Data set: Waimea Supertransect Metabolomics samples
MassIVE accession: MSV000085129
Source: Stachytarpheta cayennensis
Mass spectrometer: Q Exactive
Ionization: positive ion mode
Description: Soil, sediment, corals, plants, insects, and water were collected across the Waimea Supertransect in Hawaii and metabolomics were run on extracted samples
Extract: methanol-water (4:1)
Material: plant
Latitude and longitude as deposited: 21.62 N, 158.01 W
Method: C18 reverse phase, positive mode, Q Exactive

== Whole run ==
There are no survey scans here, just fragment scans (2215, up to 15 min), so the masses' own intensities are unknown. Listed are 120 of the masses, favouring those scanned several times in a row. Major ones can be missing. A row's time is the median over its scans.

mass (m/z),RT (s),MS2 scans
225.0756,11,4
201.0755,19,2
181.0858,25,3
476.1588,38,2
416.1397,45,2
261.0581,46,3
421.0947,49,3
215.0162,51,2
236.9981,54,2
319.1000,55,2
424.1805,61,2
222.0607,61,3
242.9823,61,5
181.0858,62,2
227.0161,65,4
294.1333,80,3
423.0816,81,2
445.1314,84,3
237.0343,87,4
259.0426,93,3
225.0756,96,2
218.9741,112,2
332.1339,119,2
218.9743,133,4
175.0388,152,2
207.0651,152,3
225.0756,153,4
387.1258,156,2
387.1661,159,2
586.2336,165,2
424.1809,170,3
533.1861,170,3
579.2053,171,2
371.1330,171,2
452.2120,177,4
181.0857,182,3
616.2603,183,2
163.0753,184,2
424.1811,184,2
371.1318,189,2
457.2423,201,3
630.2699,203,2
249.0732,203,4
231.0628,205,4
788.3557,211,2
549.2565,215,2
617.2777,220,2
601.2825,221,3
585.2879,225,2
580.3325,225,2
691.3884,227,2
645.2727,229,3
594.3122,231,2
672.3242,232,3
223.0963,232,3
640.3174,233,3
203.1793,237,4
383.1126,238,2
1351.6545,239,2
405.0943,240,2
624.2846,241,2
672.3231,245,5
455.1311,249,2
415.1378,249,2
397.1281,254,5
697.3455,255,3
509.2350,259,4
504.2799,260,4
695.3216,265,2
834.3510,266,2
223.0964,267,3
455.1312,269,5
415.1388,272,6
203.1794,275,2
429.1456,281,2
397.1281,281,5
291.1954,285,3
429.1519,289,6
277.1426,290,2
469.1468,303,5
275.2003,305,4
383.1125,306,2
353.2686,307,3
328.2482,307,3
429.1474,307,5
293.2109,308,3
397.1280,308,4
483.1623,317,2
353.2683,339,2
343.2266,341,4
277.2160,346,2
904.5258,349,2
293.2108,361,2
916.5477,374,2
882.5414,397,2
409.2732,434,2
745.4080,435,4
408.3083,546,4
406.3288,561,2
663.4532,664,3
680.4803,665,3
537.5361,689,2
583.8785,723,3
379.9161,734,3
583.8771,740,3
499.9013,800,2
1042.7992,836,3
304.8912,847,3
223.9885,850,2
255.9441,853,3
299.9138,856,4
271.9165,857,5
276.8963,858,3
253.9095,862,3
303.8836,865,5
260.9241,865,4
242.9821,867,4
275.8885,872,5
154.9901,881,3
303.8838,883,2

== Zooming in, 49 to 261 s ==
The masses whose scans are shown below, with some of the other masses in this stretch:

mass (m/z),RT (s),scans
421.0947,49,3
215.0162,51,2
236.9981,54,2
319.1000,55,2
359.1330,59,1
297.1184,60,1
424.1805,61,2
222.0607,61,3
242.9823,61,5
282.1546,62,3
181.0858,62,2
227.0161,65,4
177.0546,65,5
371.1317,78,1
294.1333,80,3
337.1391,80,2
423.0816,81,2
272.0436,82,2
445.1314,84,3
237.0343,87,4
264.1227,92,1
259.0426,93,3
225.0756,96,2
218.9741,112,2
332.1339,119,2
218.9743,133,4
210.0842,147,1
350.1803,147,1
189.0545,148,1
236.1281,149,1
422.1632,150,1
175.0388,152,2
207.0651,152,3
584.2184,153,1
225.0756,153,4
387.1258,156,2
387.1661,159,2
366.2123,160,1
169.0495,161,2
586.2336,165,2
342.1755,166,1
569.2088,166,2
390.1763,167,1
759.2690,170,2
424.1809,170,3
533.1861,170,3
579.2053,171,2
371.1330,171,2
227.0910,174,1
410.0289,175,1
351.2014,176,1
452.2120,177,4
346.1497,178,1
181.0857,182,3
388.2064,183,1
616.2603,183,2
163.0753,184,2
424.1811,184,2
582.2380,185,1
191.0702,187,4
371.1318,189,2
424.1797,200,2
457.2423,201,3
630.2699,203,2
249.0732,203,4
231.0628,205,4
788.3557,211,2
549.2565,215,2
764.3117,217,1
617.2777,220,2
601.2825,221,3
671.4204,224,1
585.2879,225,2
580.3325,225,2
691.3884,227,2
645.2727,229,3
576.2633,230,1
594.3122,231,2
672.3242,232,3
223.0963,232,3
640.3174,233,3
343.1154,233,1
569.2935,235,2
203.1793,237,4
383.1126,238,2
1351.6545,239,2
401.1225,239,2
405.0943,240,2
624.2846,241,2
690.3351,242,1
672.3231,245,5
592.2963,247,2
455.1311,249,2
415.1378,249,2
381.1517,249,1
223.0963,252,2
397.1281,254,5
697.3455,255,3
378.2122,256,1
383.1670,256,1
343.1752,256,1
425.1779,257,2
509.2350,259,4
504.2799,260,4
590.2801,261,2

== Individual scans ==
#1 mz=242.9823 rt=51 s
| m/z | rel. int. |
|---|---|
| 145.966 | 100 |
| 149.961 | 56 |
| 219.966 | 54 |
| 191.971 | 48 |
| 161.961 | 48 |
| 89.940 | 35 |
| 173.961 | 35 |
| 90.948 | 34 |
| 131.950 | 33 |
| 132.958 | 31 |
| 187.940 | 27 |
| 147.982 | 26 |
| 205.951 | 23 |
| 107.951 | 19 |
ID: Reads as inorganic or metal-containing ion. Estimated probability 0.80.

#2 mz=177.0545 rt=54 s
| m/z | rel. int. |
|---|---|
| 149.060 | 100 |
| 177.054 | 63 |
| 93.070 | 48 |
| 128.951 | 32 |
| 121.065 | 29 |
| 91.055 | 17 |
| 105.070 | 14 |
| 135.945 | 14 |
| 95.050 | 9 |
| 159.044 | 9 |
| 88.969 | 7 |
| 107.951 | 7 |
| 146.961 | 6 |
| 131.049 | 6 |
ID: Tentative composition C10H9O3+. Estimated probability 0.72.
Annotated peaks:
- 91.055 = C7H7+ (C3H2O3 lost)
- 93.070 = C7H9+ (C3O3 lost)
- 95.050 = C6H7O+ (C4H2O2 lost)
- 105.070 = C8H9+ (C2O3 lost)
- 121.065 = C8H9O+ (C2O2 lost)
- 131.049 = C9H7O+ (CH2O2 lost)
- 149.060 = C9H9O2+ (CO lost)
- 159.044 = C10H7O2+ (H2O lost)
- 177.054 = C10H9O3+ precursor

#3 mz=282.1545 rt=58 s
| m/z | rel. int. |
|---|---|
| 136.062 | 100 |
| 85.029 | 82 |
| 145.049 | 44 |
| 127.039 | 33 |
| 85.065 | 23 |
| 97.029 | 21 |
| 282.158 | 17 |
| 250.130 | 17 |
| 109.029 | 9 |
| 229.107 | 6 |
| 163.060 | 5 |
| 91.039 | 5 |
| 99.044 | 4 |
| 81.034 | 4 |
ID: Ion C11H24NO7+, likely [M+NH4]+ of C11H20O7; structure open. Estimated probability 0.95.
Annotated peaks:
- 85.029 = C4H5O2+
- 85.065 = C5H9O+
- 91.039 = C3H7O3+
- 97.029 = C5H5O2+
- 99.044 = C5H7O2+
- 109.029 = C6H5O2+
- 127.039 = C6H7O3+
- 145.049 = C6H9O4+
- 163.060 = C6H11O5+
- 229.107 = C11H17O5+ (2 H2O + NH3 lost)
- 250.130 = C10H20NO6+ (CH4O lost)
- 282.158 = C11H24NO7+ precursor

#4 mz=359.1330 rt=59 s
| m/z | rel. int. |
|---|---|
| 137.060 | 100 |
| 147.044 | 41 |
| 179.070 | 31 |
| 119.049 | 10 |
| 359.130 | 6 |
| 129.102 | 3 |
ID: Ion C16H23O9+, likely [M+H]+ of C16H22O9; structure open. Estimated probability 0.79.
Annotated peaks:
- 119.049 = C8H7O+
- 137.060 = C8H9O2+
- 147.044 = C9H7O2+
- 179.070 = C10H11O3+
- 359.130 = C16H23O9+ precursor

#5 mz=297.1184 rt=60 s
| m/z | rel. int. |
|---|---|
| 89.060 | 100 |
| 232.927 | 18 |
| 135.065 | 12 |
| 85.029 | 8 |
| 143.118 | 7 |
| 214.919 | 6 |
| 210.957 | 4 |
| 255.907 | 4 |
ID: Ion C11H21O9+, likely [M+H]+ of C11H20O9; structure open. Estimated probability 0.84.
Annotated peaks:
- 85.029 = C4H5O2+
- 89.060 = C4H9O2+
- 135.065 = C5H11O4+

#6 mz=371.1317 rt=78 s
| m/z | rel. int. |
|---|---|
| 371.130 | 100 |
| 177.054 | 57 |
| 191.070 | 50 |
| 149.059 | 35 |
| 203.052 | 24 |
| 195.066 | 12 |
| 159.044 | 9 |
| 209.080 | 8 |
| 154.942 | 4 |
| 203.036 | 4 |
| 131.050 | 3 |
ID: Ion C15H24NaO9+, likely [M+Na]+ of C15H24O9; structure open. This scan alone may not settle the call. Estimated probability 0.88.
Candidates for C15H24O9 [M+Na]+, with the chance of each:
- Ajugol, CC1(O)CC(O)C2C=COC(OC3OC(CO)C(O)C(O)C3O)C21, p=0.21
- OCC1=CCC2(O)CCOC(OC3OC(CO)C(O)C(O)C3O)C12, p=0.03
- not listed, p=0.76
Annotated peaks:
- 131.050 = C9H7O+
- 149.059 = C9H9O2+
- 159.044 = C10H7O2+
- 177.054 = C10H9O3+
- 191.070 = C11H11O3+
- 195.066 = C10H11O4+
- 203.052 = C6H12NaO6+
- 209.080 = C11H13O4+
- 371.130 = C15H24NaO9+ precursor

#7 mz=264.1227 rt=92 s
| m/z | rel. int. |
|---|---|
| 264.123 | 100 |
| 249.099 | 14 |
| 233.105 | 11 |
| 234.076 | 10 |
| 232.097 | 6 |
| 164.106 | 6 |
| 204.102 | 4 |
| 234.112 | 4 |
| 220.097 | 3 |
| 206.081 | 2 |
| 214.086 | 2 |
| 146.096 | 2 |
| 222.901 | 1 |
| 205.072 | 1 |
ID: Composition C14H18NO4+; not identified further. Estimated probability 0.99.
Annotated peaks:
- 146.096 = C10H12N+
- 164.106 = C10H14NO+
- 204.102 = C12H14NO2+ (C2H4O2 lost)
- 206.081 = C11H12NO3+ (C3H6O lost)
- 214.086 = C13H12NO2+
- 220.097 = C12H14NO3+ (C2H4O lost)
- 232.097 = C13H14NO3+ (CH4O lost)
- 233.105 = C13H15NO3+•
- 234.076 = C12H12NO4+ (C2H6 lost)
- 234.112 = C13H16NO3+ (CH2O lost)
- 249.099 = C13H15NO4+•
- 264.123 = C14H18NO4+ precursor

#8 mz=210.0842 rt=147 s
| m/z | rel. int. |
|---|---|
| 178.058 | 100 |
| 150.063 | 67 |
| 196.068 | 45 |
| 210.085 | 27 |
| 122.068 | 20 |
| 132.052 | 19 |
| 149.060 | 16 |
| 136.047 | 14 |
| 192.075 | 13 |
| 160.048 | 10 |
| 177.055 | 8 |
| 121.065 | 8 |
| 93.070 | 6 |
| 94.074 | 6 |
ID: Composition C11H13O4+; not identified further. What was isolated is the M+1 isotope of that ion.

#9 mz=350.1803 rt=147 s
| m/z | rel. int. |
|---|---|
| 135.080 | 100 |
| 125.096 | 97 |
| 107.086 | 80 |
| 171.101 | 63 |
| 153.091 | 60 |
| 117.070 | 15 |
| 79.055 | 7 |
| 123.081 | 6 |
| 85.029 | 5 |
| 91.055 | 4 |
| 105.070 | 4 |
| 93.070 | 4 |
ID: Level 3: related to the [M+NH4]+ ion of Deoxyloganic acid (Not validated), CC1CCC2C(C(=O)O)=COC(OC3OC(CO)C(O)C(O)C3O)C12, with -CO (-27.9949 Da). (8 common, 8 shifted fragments) So [M+NH4]+ of C15H24O8. The link is tentative.
Annotated peaks:
- 79.055 = C6H7+
- 91.055 = C7H7+
- 93.070 = C7H9+
- 105.070 = C8H9+
- 107.086 = C8H11+
- 117.070 = C9H9+
- 123.081 = C8H11O+
- 125.096 = C8H13O+
- 135.080 = C9H11O+
- 153.091 = C9H13O2+
- 171.101 = C9H15O3+

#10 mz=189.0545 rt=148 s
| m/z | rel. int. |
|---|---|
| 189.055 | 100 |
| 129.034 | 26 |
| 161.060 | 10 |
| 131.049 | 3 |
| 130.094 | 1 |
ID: Composition C11H9O3+; not identified further. Estimated probability 1.00.
Annotated peaks:
- 129.034 = C9H5O+ (C2H4O2 lost)
- 131.049 = C9H7O+ (C2H2O2 lost)
- 161.060 = C10H9O2+ (CO lost)
- 189.055 = C11H9O3+ precursor

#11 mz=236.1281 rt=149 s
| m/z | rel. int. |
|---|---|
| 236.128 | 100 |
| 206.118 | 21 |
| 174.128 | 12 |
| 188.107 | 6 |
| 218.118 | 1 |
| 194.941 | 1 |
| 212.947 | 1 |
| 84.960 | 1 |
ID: Ion C13H18NO3+, likely [M+H]+ of C13H17NO3; structure open. Estimated probability 0.86.
Annotated peaks:
- 174.128 = C12H16N+ (CH2O3 lost)
- 188.107 = C12H14NO+ (CH4O2 lost)
- 206.118 = C12H16NO2+ (CH2O lost)
- 218.118 = C13H16NO2+ (H2O lost)
- 236.128 = C13H18NO3+ precursor

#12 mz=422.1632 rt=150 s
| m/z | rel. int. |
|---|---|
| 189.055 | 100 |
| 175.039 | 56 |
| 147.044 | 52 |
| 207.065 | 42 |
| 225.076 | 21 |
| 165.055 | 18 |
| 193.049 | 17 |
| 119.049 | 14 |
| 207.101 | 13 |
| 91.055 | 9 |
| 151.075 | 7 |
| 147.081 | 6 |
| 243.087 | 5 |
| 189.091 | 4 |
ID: Composition C15H29NNaO11+; not identified further. Another ion of the same compound would help confirm this. Estimated probability 0.90.
Annotated peaks:
- 91.055 = C7H7+
- 119.049 = C8H7O+
- 147.044 = C9H7O2+
- 147.081 = C10H11O+
- 151.075 = C9H11O2+
- 165.055 = C9H9O3+
- 175.039 = C10H7O3+
- 189.055 = C11H9O3+
- 189.091 = C12H13O2+
- 193.049 = C10H9O4+
- 207.065 = C11H11O4+
- 207.101 = C12H15O3+
- 225.076 = C11H13O5+

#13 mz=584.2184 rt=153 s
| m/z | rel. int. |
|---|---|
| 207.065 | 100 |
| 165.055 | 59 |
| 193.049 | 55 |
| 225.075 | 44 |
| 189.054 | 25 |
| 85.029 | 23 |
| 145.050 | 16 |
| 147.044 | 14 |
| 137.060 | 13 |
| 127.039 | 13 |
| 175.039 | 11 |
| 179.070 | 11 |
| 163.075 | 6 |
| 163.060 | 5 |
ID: Composition C23H38NO16+; not identified further. Estimated probability 1.00.
Annotated peaks:
- 85.029 = C4H5O2+
- 127.039 = C6H7O3+
- 137.060 = C8H9O2+
- 145.050 = C6H9O4+
- 147.044 = C9H7O2+
- 163.060 = C6H11O5+
- 163.075 = C10H11O2+
- 165.055 = C9H9O3+
- 175.039 = C10H7O3+
- 179.070 = C10H11O3+
- 189.054 = C11H9O3+
- 193.049 = C10H9O4+
- 207.065 = C11H11O4+
- 225.075 = C11H13O5+

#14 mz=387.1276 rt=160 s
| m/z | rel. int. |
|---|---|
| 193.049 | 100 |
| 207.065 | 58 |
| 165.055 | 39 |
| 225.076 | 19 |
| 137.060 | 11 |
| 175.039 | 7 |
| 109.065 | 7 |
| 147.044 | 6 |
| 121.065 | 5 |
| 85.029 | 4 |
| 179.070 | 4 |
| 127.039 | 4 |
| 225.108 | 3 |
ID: Tentative composition C17H23O10+. Estimated probability 0.79.
Annotated peaks:
- 85.029 = C4H5O2+
- 109.065 = C7H9O+
- 121.065 = C8H9O+
- 137.060 = C8H9O2+
- 147.044 = C9H7O2+
- 165.055 = C9H9O3+
- 175.039 = C10H7O3+
- 193.049 = C10H9O4+
- 207.065 = C11H11O4+
- 225.076 = C11H13O5+

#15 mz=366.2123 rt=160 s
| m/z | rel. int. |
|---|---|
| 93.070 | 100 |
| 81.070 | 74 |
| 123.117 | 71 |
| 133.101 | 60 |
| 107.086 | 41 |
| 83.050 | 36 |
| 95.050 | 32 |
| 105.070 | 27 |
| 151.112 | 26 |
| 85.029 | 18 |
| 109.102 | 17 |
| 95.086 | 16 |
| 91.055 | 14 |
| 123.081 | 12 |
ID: Ion C16H32NO8+, likely [M+NH4]+ of C16H28O8; structure open. Estimated probability 0.99.
Annotated peaks:
- 81.070 = C6H9+
- 83.050 = C5H7O+
- 85.029 = C4H5O2+
- 91.055 = C7H7+
- 93.070 = C7H9+
- 95.050 = C6H7O+
- 95.086 = C7H11+
- 105.070 = C8H9+
- 107.086 = C8H11+
- 109.102 = C8H13+
- 123.081 = C8H11O+
- 123.117 = C9H15+
- 133.101 = C10H13+
- 151.112 = C10H15O+

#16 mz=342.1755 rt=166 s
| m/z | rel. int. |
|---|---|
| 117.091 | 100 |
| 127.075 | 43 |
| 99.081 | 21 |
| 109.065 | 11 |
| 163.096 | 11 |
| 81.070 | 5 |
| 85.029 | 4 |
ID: Ion C13H28NO9+, likely [M+NH4]+ of C13H24O9; structure open. Estimated probability 0.99.
Annotated peaks:
- 81.070 = C6H9+
- 85.029 = C4H5O2+
- 99.081 = C6H11O+
- 109.065 = C7H9O+
- 117.091 = C6H13O2+
- 127.075 = C7H11O2+
- 163.096 = C7H15O4+

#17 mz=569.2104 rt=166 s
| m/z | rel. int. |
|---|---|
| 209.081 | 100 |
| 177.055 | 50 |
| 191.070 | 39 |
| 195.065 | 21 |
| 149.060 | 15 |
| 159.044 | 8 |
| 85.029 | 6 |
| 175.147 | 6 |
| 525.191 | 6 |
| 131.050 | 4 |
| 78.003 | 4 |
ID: Candidate ion formulas, none certain: C27H34N2NaO10+ 0.13. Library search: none.

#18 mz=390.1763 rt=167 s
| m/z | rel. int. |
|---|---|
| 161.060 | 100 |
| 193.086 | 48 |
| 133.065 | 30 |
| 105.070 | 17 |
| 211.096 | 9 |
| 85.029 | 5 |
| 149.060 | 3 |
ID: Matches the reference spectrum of Syringin. Formula C17H24O9, ion [M+NH4]+, structure COc1cc(C=CCO)cc(OC)c1OC1OC(CO)C(O)C(O)C1O. A positional isomer or stereoisomer could give the same spectrum.
Annotated peaks:
- 85.029 = C4H5O2+
- 105.070 = C8H9+
- 133.065 = C9H9O+
- 149.060 = C9H9O2+
- 161.060 = C10H9O2+
- 193.086 = C11H13O3+
- 211.096 = C11H15O4+

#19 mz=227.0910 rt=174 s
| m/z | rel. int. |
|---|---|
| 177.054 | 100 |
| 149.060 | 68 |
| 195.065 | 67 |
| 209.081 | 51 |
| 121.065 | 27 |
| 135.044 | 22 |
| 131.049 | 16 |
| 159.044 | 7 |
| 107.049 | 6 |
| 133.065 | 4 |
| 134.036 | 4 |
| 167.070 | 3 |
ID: Ion C11H15O5+, likely [M+H]+ of C11H14O5; structure open. Estimated probability 0.99.
Annotated peaks:
- 107.049 = C7H7O+
- 121.065 = C8H9O+
- 131.049 = C9H7O+
- 135.044 = C8H7O2+ (C3H8O3 lost)
- 149.060 = C9H9O2+ (C2H6O3 lost)
- 159.044 = C10H7O2+
- 177.054 = C10H9O3+
- 195.065 = C10H11O4+ (CH4O lost)
- 209.081 = C11H13O4+ (H2O lost)

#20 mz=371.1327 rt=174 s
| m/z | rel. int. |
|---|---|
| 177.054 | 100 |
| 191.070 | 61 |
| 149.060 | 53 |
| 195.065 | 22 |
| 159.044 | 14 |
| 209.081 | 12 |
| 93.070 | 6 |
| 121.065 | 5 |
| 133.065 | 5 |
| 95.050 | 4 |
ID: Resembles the [M+H]+ spectrum of Dehydrologanin (COC(=O)C1=COC(OC2OC(CO)C(O)C(O)C2O)C2C(C)C(=O)CC12, m/z 389.1442); the precursor differs by -H2O. 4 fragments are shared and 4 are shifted. That gives C17H23O9+. The formula is firmer than the structure.
Annotated peaks:
- 121.065 = C8H9O+
- 133.065 = C9H9O+
- 149.060 = C9H9O2+
- 159.044 = C10H7O2+
- 177.054 = C10H9O3+
- 191.070 = C11H11O3+
- 195.065 = C10H11O4+
- 209.081 = C11H13O4+

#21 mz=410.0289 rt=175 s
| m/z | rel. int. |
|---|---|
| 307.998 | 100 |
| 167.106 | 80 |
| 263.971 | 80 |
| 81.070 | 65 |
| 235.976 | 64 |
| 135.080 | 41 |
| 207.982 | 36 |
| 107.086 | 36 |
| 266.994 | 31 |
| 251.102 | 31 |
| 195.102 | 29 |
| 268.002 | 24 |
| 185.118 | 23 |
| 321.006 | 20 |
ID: Losses from the precursor: C6H10O4 to 263.971. Low-mass fragments fit 135.080 C9H11O+, 107.086 C8H11+. No confident formula. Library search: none.

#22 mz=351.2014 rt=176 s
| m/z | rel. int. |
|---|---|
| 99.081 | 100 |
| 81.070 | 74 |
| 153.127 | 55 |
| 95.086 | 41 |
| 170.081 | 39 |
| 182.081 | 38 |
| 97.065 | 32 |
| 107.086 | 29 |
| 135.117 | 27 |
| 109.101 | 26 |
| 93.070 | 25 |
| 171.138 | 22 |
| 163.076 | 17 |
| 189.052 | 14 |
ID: Tentative composition C16H31O8+. Estimated probability 0.63.
Annotated peaks:
- 81.070 = C6H9+
- 93.070 = C7H9+
- 95.086 = C7H11+
- 97.065 = C6H9O+
- 99.081 = C6H11O+
- 107.086 = C8H11+
- 109.101 = C8H13+
- 135.117 = C10H15+
- 153.127 = C10H17O+
- 163.076 = C10H11O2+
- 171.138 = C10H19O2+

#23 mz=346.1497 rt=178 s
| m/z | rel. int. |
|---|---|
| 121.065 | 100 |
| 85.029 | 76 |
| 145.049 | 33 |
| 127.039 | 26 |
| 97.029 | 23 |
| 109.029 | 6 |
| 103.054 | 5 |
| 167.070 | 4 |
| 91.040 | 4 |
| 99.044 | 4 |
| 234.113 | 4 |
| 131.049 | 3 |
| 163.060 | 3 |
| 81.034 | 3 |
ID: Ion C15H24NO8+, likely [M+NH4]+ of C15H20O8; structure open. Estimated probability 1.00.
Candidates for C15H20O8 [M+NH4]+, with the chance of each:
- 3-phenyllactyl-glucose, O=C(OC1OC(CO)C(O)C(O)C1O)C(O)Cc1ccccc1, p=0.14
- O=C(O)C(Cc1ccccc1)OC1OC(CO)C(O)C(O)C1O (in silico), p=0.06
- O=C(O)C(COC1OC(CO)C(O)C(O)C1O)c1ccccc1, p=0.03
- not listed, p=0.77
Annotated peaks:
- 85.029 = C4H5O2+
- 91.040 = C3H7O3+
- 97.029 = C5H5O2+
- 103.054 = C8H7+
- 109.029 = C6H5O2+
- 121.065 = C8H9O+
- 127.039 = C6H7O3+
- 145.049 = C6H9O4+
- 167.070 = C9H11O3+

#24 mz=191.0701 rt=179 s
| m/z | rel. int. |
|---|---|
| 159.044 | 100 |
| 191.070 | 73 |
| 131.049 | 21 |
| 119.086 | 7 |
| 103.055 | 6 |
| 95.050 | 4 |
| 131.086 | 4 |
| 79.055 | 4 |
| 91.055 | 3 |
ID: Composition C11H11O3+; not identified further. Estimated probability 1.00.
Annotated peaks:
- 95.050 = C6H7O+ (C5H4O2 lost)
- 103.055 = C8H7+ (C3H4O3 lost)
- 119.086 = C9H11+ (C2O3 lost)
- 131.049 = C9H7O+ (C2H4O2 lost)
- 159.044 = C10H7O2+ (CH4O lost)
- 191.070 = C11H11O3+ precursor

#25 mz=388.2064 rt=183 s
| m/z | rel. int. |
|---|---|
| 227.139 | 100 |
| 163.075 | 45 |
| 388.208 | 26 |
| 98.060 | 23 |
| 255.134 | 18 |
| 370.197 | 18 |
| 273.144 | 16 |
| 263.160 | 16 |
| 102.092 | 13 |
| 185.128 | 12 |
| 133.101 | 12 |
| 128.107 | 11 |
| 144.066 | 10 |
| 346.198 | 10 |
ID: Losses from the precursor: H2O to 370.197, C8H13NO5 to 185.128. Candidate ion formulas, none certain: C17H30N3O7+ 0.77. If right, neutral C17H29N3O7, [M+H]+. Under C17H30N3O7+: assigned ions: 370.197 C17H28N3O6+, 346.198 C15H28N3O6+, 273.144 C12H21N2O5+, 263.160 C11H23N2O5+, 255.134 C12H19N2O4+, 227.139 C11H19N2O3+, 185.128 C9H17N2O2+, 163.075 C10H11O2+, 144.066 C6H10NO3+, 133.101 C10H13+, 128.107 C7H14NO+, 102.092 C5H12NO+, 98.060 C5H8NO+. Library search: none.

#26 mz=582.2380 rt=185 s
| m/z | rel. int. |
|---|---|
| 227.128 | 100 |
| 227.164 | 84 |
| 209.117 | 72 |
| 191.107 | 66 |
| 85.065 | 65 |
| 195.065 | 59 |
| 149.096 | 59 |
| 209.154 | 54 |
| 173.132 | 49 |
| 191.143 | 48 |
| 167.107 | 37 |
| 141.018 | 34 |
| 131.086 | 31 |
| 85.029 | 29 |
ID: Tentative composition C22H41NNaO15+. Another ion of the same compound would help confirm this. Estimated probability 0.52.
Annotated peaks:
- 85.029 = C4H5O2+
- 85.065 = C5H9O+
- 131.086 = C10H11+
- 141.018 = C6H5O4+
- 149.096 = C10H13O+
- 167.107 = C10H15O2+
- 173.132 = C13H17+
- 191.107 = C12H15O2+
- 191.143 = C13H19O+
- 195.065 = C10H11O4+
- 209.117 = C12H17O3+
- 209.154 = C13H21O2+
- 227.128 = C12H19O4+
- 227.164 = C13H23O3+

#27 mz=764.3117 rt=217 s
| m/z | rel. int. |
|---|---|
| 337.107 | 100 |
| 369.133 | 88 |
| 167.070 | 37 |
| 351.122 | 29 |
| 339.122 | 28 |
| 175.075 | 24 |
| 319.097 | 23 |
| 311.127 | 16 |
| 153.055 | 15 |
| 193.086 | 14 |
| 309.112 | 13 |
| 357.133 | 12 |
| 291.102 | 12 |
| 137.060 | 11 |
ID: Ion C37H50NO16+, likely [M+NH4]+ of C37H46O16; structure open. Estimated probability 0.90.
Annotated peaks:
- 137.060 = C8H9O2+
- 153.055 = C8H9O3+
- 167.070 = C9H11O3+
- 175.075 = C11H11O2+
- 193.086 = C11H13O3+
- 291.102 = C19H15O3+
- 309.112 = C19H17O4+
- 311.127 = C19H19O4+
- 319.097 = C20H15O4+
- 337.107 = C20H17O5+
- 339.122 = C20H19O5+
- 357.133 = C20H21O6+
- 369.133 = C21H21O6+

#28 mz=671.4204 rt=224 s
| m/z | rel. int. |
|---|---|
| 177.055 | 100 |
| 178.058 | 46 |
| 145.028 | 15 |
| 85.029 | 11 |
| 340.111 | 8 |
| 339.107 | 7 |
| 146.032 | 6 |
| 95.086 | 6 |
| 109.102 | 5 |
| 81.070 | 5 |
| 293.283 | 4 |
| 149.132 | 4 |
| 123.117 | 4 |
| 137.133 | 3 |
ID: Composition C32H63O14+; not identified further. This scan alone may not settle the call. Estimated probability 0.94.
Annotated peaks:
- 81.070 = C6H9+
- 85.029 = C4H5O2+
- 95.086 = C7H11+
- 109.102 = C8H13+
- 145.028 = C9H5O2+
- 149.132 = C11H17+
- 177.055 = C10H9O3+
- 293.283 = C20H37O+
- 339.107 = C16H19O8+

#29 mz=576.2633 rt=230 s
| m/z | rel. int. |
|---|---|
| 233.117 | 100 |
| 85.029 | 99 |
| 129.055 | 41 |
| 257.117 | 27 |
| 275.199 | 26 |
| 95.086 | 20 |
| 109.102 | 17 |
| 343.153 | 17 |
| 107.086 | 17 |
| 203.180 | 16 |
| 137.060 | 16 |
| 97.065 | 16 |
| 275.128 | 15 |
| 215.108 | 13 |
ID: Ion C26H42NO13+, likely [M+NH4]+ of C26H38O13; structure open. This scan alone may not settle the call. Estimated probability 0.84.
Annotated peaks:
- 85.029 = C4H5O2+
- 95.086 = C7H11+
- 97.065 = C6H9O+
- 107.086 = C8H11+
- 109.102 = C8H13+
- 129.055 = C6H9O3+
- 137.060 = C8H9O2+
- 203.180 = C15H23+
- 215.108 = C14H15O2+
- 233.117 = C14H17O3+
- 257.117 = C16H17O3+
- 275.128 = C16H19O4+

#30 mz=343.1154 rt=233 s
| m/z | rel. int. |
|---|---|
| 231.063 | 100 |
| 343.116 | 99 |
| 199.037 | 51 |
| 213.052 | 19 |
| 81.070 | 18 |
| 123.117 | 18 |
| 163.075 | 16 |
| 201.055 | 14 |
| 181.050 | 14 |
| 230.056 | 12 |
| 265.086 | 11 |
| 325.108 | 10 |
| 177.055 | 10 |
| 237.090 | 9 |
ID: Tentative composition C17H20NaO6+. Estimated probability 0.70.
Annotated peaks:
- 81.070 = C6H9+
- 123.117 = C9H15+
- 163.075 = C10H11O2+
- 177.055 = C10H9O3+
- 181.050 = C9H9O4+
- 199.037 = C10H8NaO3+
- 201.055 = C12H9O3+
- 213.052 = C11H10NaO3+
- 230.056 = C11H11NaO4+•
- 231.063 = C11H12NaO4+
- 237.090 = C16H13O2+
- 265.086 = C17H13O3+
- 343.116 = C17H20NaO6+ precursor

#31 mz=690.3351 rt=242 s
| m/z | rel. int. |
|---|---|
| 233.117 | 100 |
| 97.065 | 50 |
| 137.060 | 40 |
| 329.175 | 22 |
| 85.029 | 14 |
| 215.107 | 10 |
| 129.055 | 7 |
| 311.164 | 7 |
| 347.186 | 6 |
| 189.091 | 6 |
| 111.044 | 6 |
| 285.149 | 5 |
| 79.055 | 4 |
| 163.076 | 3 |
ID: Low-mass fragments fit 137.060 C8H9O2+, 129.055 C6H9O3+, 111.044 C6H7O2+, 97.065 C6H9O+. No confident formula. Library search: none.

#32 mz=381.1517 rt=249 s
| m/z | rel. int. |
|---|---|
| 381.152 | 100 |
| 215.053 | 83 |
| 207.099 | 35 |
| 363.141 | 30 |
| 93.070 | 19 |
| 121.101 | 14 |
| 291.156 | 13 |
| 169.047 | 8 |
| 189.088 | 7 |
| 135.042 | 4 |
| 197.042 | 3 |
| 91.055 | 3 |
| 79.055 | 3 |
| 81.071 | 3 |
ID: Ion C17H26NaO8+, likely [M+Na]+ of C17H26O8; structure open. Estimated probability 0.98.
Annotated peaks:
- 93.070 = C7H9+
- 121.101 = C9H13+
- 135.042 = C6H8NaO2+
- 169.047 = C6H10NaO4+
- 189.088 = C10H14NaO2+
- 197.042 = C7H10NaO5+
- 207.099 = C10H16NaO3+
- 215.053 = C7H12NaO6+
- 291.156 = C15H24NaO4+ (C2H2O4 lost)
- 363.141 = C17H24NaO7+ (H2O lost)
- 381.152 = C17H26NaO8+ precursor

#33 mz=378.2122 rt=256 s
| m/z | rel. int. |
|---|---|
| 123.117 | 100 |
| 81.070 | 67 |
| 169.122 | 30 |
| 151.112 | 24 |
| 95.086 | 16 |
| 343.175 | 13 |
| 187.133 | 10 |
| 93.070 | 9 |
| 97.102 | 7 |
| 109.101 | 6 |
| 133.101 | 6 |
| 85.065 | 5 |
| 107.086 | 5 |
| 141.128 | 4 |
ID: Ion C17H32NO8+, likely [M+NH4]+ of C17H28O8; structure open. Estimated probability 0.94.
Annotated peaks:
- 81.070 = C6H9+
- 85.065 = C5H9O+
- 93.070 = C7H9+
- 95.086 = C7H11+
- 97.102 = C7H13+
- 107.086 = C8H11+
- 109.101 = C8H13+
- 123.117 = C9H15+
- 133.101 = C10H13+
- 151.112 = C10H15O+
- 169.122 = C10H17O2+
- 187.133 = C10H19O3+
- 343.175 = C17H27O7+ (H2O + NH3 lost)

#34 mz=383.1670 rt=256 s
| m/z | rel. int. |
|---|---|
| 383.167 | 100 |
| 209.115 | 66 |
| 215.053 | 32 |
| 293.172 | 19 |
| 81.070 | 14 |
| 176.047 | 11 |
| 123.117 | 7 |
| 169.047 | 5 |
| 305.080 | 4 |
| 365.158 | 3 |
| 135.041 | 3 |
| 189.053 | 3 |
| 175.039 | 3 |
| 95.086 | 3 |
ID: Comes out with scan 33, and the two masses fit one molecule, C17H28O8, as [M+NH4]+ there and [M+Na]+ here. The ion is then C17H28NaO8+.
Annotated peaks:
- 81.070 = C6H9+
- 123.117 = C9H15+
- 135.041 = C6H8NaO2+
- 169.047 = C6H10NaO4+
- 176.047 = C10H8O3+•
- 189.053 = C9H10NaO3+
- 209.115 = C10H18NaO3+
- 215.053 = C7H12NaO6+
- 293.172 = C15H26NaO4+ (C2H2O4 lost)
- 365.158 = C17H26NaO7+ (H2O lost)
- 383.167 = C17H28NaO8+ precursor

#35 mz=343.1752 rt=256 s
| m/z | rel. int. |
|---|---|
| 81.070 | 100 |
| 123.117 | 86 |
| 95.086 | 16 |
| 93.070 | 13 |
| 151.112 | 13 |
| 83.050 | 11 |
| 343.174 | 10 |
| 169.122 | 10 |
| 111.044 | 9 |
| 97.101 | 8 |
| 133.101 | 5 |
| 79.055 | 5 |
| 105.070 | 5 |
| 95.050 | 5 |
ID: Comes out with scan 33, and the two masses fit one molecule, C17H28O8, as [M+NH4]+ there and [M+H-H2O]+ here. So this ion is probably C17H27O7+.
Annotated peaks:
- 79.055 = C6H7+
- 81.070 = C6H9+
- 83.050 = C5H7O+
- 93.070 = C7H9+
- 95.050 = C6H7O+
- 95.086 = C7H11+
- 97.101 = C7H13+
- 105.070 = C8H9+
- 111.044 = C6H7O2+
- 123.117 = C9H15+
- 133.101 = C10H13+
- 151.112 = C10H15O+
- 169.122 = C10H17O2+
- 343.174 = C17H27O7+ precursor

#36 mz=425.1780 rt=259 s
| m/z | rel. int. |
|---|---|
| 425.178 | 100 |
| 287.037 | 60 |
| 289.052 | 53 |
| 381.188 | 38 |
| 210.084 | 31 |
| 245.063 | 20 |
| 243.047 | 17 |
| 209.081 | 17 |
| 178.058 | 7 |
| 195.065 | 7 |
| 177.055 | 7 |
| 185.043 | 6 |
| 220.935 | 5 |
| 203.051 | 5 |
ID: Ion C19H30NaO9+, likely [M+Na]+ of C19H30O9; structure open. Estimated probability 0.98.
Candidates for C19H30O9 [M+Na]+, with the chance of each:
- C=CC(C)(CCC=C(C)C)OC1OC(COC(=O)CC(=O)O)C(O)C(O)C1O, p=0.30
- CC(C)=CCCC(C)=CCOC1OC(COC(=O)CC(=O)O)C(O)C(O)C1O, p=0.27
- not listed, p=0.43
Annotated peaks:
- 177.055 = C10H9O3+
- 185.043 = C6H10NaO5+
- 195.065 = C10H11O4+
- 209.081 = C11H13O4+
- 243.047 = C8H12NaO7+
- 245.063 = C8H14NaO7+
- 287.037 = C9H12NaO9+
- 289.052 = C9H14NaO9+
- 381.188 = C18H30NaO7+ (CO2 lost)
- 425.178 = C19H30NaO9+ precursor

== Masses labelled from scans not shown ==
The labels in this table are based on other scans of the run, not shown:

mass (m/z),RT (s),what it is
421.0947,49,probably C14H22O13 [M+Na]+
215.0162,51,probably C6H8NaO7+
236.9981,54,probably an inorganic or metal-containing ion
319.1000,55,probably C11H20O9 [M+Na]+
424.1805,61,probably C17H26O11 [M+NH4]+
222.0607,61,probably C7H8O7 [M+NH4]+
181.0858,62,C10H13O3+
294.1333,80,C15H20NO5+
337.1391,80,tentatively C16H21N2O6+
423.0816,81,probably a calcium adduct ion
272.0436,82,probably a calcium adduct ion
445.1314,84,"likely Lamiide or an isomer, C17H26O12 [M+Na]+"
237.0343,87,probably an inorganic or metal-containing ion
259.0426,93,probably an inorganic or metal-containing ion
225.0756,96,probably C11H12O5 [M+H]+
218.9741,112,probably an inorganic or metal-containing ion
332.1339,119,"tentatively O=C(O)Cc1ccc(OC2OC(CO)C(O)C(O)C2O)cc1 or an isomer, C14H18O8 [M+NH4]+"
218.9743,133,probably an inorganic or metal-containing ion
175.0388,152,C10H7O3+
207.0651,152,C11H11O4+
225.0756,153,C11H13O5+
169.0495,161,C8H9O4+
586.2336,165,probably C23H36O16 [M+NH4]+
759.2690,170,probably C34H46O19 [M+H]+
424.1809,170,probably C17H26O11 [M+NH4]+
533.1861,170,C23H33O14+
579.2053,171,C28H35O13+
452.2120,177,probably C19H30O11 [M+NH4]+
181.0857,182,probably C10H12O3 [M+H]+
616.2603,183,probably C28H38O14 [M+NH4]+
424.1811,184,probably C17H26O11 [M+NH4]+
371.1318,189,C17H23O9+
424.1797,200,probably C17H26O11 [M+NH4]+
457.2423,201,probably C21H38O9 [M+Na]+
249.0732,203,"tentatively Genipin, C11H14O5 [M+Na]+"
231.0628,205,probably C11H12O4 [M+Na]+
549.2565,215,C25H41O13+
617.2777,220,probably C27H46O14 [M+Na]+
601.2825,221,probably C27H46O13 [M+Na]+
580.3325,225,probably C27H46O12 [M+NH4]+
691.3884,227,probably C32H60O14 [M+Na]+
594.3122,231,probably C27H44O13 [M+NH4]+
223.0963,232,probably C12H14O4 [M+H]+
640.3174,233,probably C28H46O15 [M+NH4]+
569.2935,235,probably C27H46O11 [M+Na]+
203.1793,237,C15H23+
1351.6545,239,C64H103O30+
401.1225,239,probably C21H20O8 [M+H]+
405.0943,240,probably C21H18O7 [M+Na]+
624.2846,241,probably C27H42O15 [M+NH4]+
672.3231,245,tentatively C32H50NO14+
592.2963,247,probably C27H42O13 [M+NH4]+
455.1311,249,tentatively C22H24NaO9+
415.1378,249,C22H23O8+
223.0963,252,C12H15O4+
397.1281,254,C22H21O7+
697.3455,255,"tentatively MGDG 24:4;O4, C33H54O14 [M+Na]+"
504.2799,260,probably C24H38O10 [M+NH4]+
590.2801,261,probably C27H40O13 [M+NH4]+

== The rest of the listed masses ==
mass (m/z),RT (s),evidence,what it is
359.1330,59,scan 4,probably C16H22O9 [M+H]+
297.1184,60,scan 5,probably C11H20O9 [M+H]+
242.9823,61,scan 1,probably an inorganic or metal-containing ion
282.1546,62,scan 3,probably C11H20O7 [M+NH4]+
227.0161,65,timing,probably [M+Na]+ of the molecule that gives 222.0607 (C7H8O7)
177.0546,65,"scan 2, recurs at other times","tentatively C10H9O3+ (perhaps background, or a peak's tail)"
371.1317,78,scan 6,probably C15H24O9 [M+Na]+
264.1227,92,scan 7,C14H18NO4+
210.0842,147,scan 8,perhaps an isotope peak of C11H13O4+
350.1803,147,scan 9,probably C15H24O8 [M+NH4]+
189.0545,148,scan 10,C11H9O3+
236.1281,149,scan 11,probably C13H17NO3 [M+H]+
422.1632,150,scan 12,probably C15H29NNaO11+
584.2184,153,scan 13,C23H38NO16+
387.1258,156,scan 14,tentatively C17H23O10+
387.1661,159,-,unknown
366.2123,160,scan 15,probably C16H28O8 [M+NH4]+
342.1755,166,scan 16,probably C13H24O9 [M+NH4]+
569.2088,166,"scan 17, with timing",probably [M+H]+ of the molecule that gives 586.2336 (C23H36O16)
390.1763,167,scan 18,"putatively Syringin or an isomer, C17H24O9 [M+NH4]+"
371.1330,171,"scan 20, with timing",probably [M+H-2H2O]+ of the molecule that gives 424.1809 (C17H26O11)
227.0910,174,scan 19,probably C11H14O5 [M+H]+
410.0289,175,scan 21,unknown
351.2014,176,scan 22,tentatively C16H31O8+
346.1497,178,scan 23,probably C15H20O8 [M+NH4]+
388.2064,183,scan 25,unknown
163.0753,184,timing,probably [M+H-H2O]+ of the molecule that gives 181.0857 (C10H12O3)
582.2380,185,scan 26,tentatively C22H41NNaO15+
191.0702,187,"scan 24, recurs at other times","C11H11O3+ (perhaps background, or a peak's tail)"
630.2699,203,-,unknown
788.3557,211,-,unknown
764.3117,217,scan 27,probably C37H46O16 [M+NH4]+
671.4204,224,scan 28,probably C32H63O14+
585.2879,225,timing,probably [M+Na]+ of the molecule that gives 580.3325 (C27H46O12)
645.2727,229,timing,probably [M+Na]+ of the molecule that gives 640.3174 (C28H46O15)
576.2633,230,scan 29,probably C26H38O13 [M+NH4]+
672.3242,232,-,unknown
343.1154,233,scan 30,tentatively C17H20NaO6+
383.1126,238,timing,probably [M+H-H2O]+ of the molecule that gives 401.1225 (C21H20O8)
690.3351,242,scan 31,unknown
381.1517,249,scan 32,probably C17H26O8 [M+Na]+
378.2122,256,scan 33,probably C17H28O8 [M+NH4]+
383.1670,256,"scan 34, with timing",probably [M+Na]+ of the molecule that gives 378.2122 (C17H28O8)
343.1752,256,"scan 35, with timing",probably [M+H-H2O]+ of the molecule that gives 378.2122 (C17H28O8)
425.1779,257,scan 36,probably C19H30O9 [M+Na]+
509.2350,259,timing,probably [M+Na]+ of the molecule that gives 504.2799 (C24H38O10)

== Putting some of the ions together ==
- At 61 s, 2 masses probably come from one molecule, C7H8O7: 222.0607 [M+NH4]+ and 227.0161 [M+Na]+.
- At 165 s, 2 masses probably come from one molecule, C23H36O16: 586.2336 [M+NH4]+ and 569.2088 [M+H]+.
- At 170 s, 2 masses probably come from one molecule, C17H26O11: 424.1809 [M+NH4]+ and 371.1330 [M+H-2H2O]+.
- At 182 s, 2 masses probably come from one molecule, C10H12O3: 181.0857 [M+H]+ and 163.0753 [M+H-H2O]+.
- At 225 s, 2 masses probably come from one molecule, C27H46O12: 580.3325 [M+NH4]+ and 585.2879 [M+Na]+.
- At 233 s, 2 masses probably come from one molecule, C28H46O15: 640.3174 [M+NH4]+ and 645.2727 [M+Na]+.
- At 239 s, 2 masses probably come from one molecule, C21H20O8: 401.1225 [M+H]+ and 383.1126 [M+H-H2O]+.
- At 256 s, 3 masses probably come from one molecule, C17H28O8: 378.2122 [M+NH4]+, 383.1670 [M+Na]+ and 343.1752 [M+H-H2O]+.
- At 260 s, 2 masses probably come from one molecule, C24H38O10: 504.2799 [M+NH4]+ and 509.2350 [M+Na]+.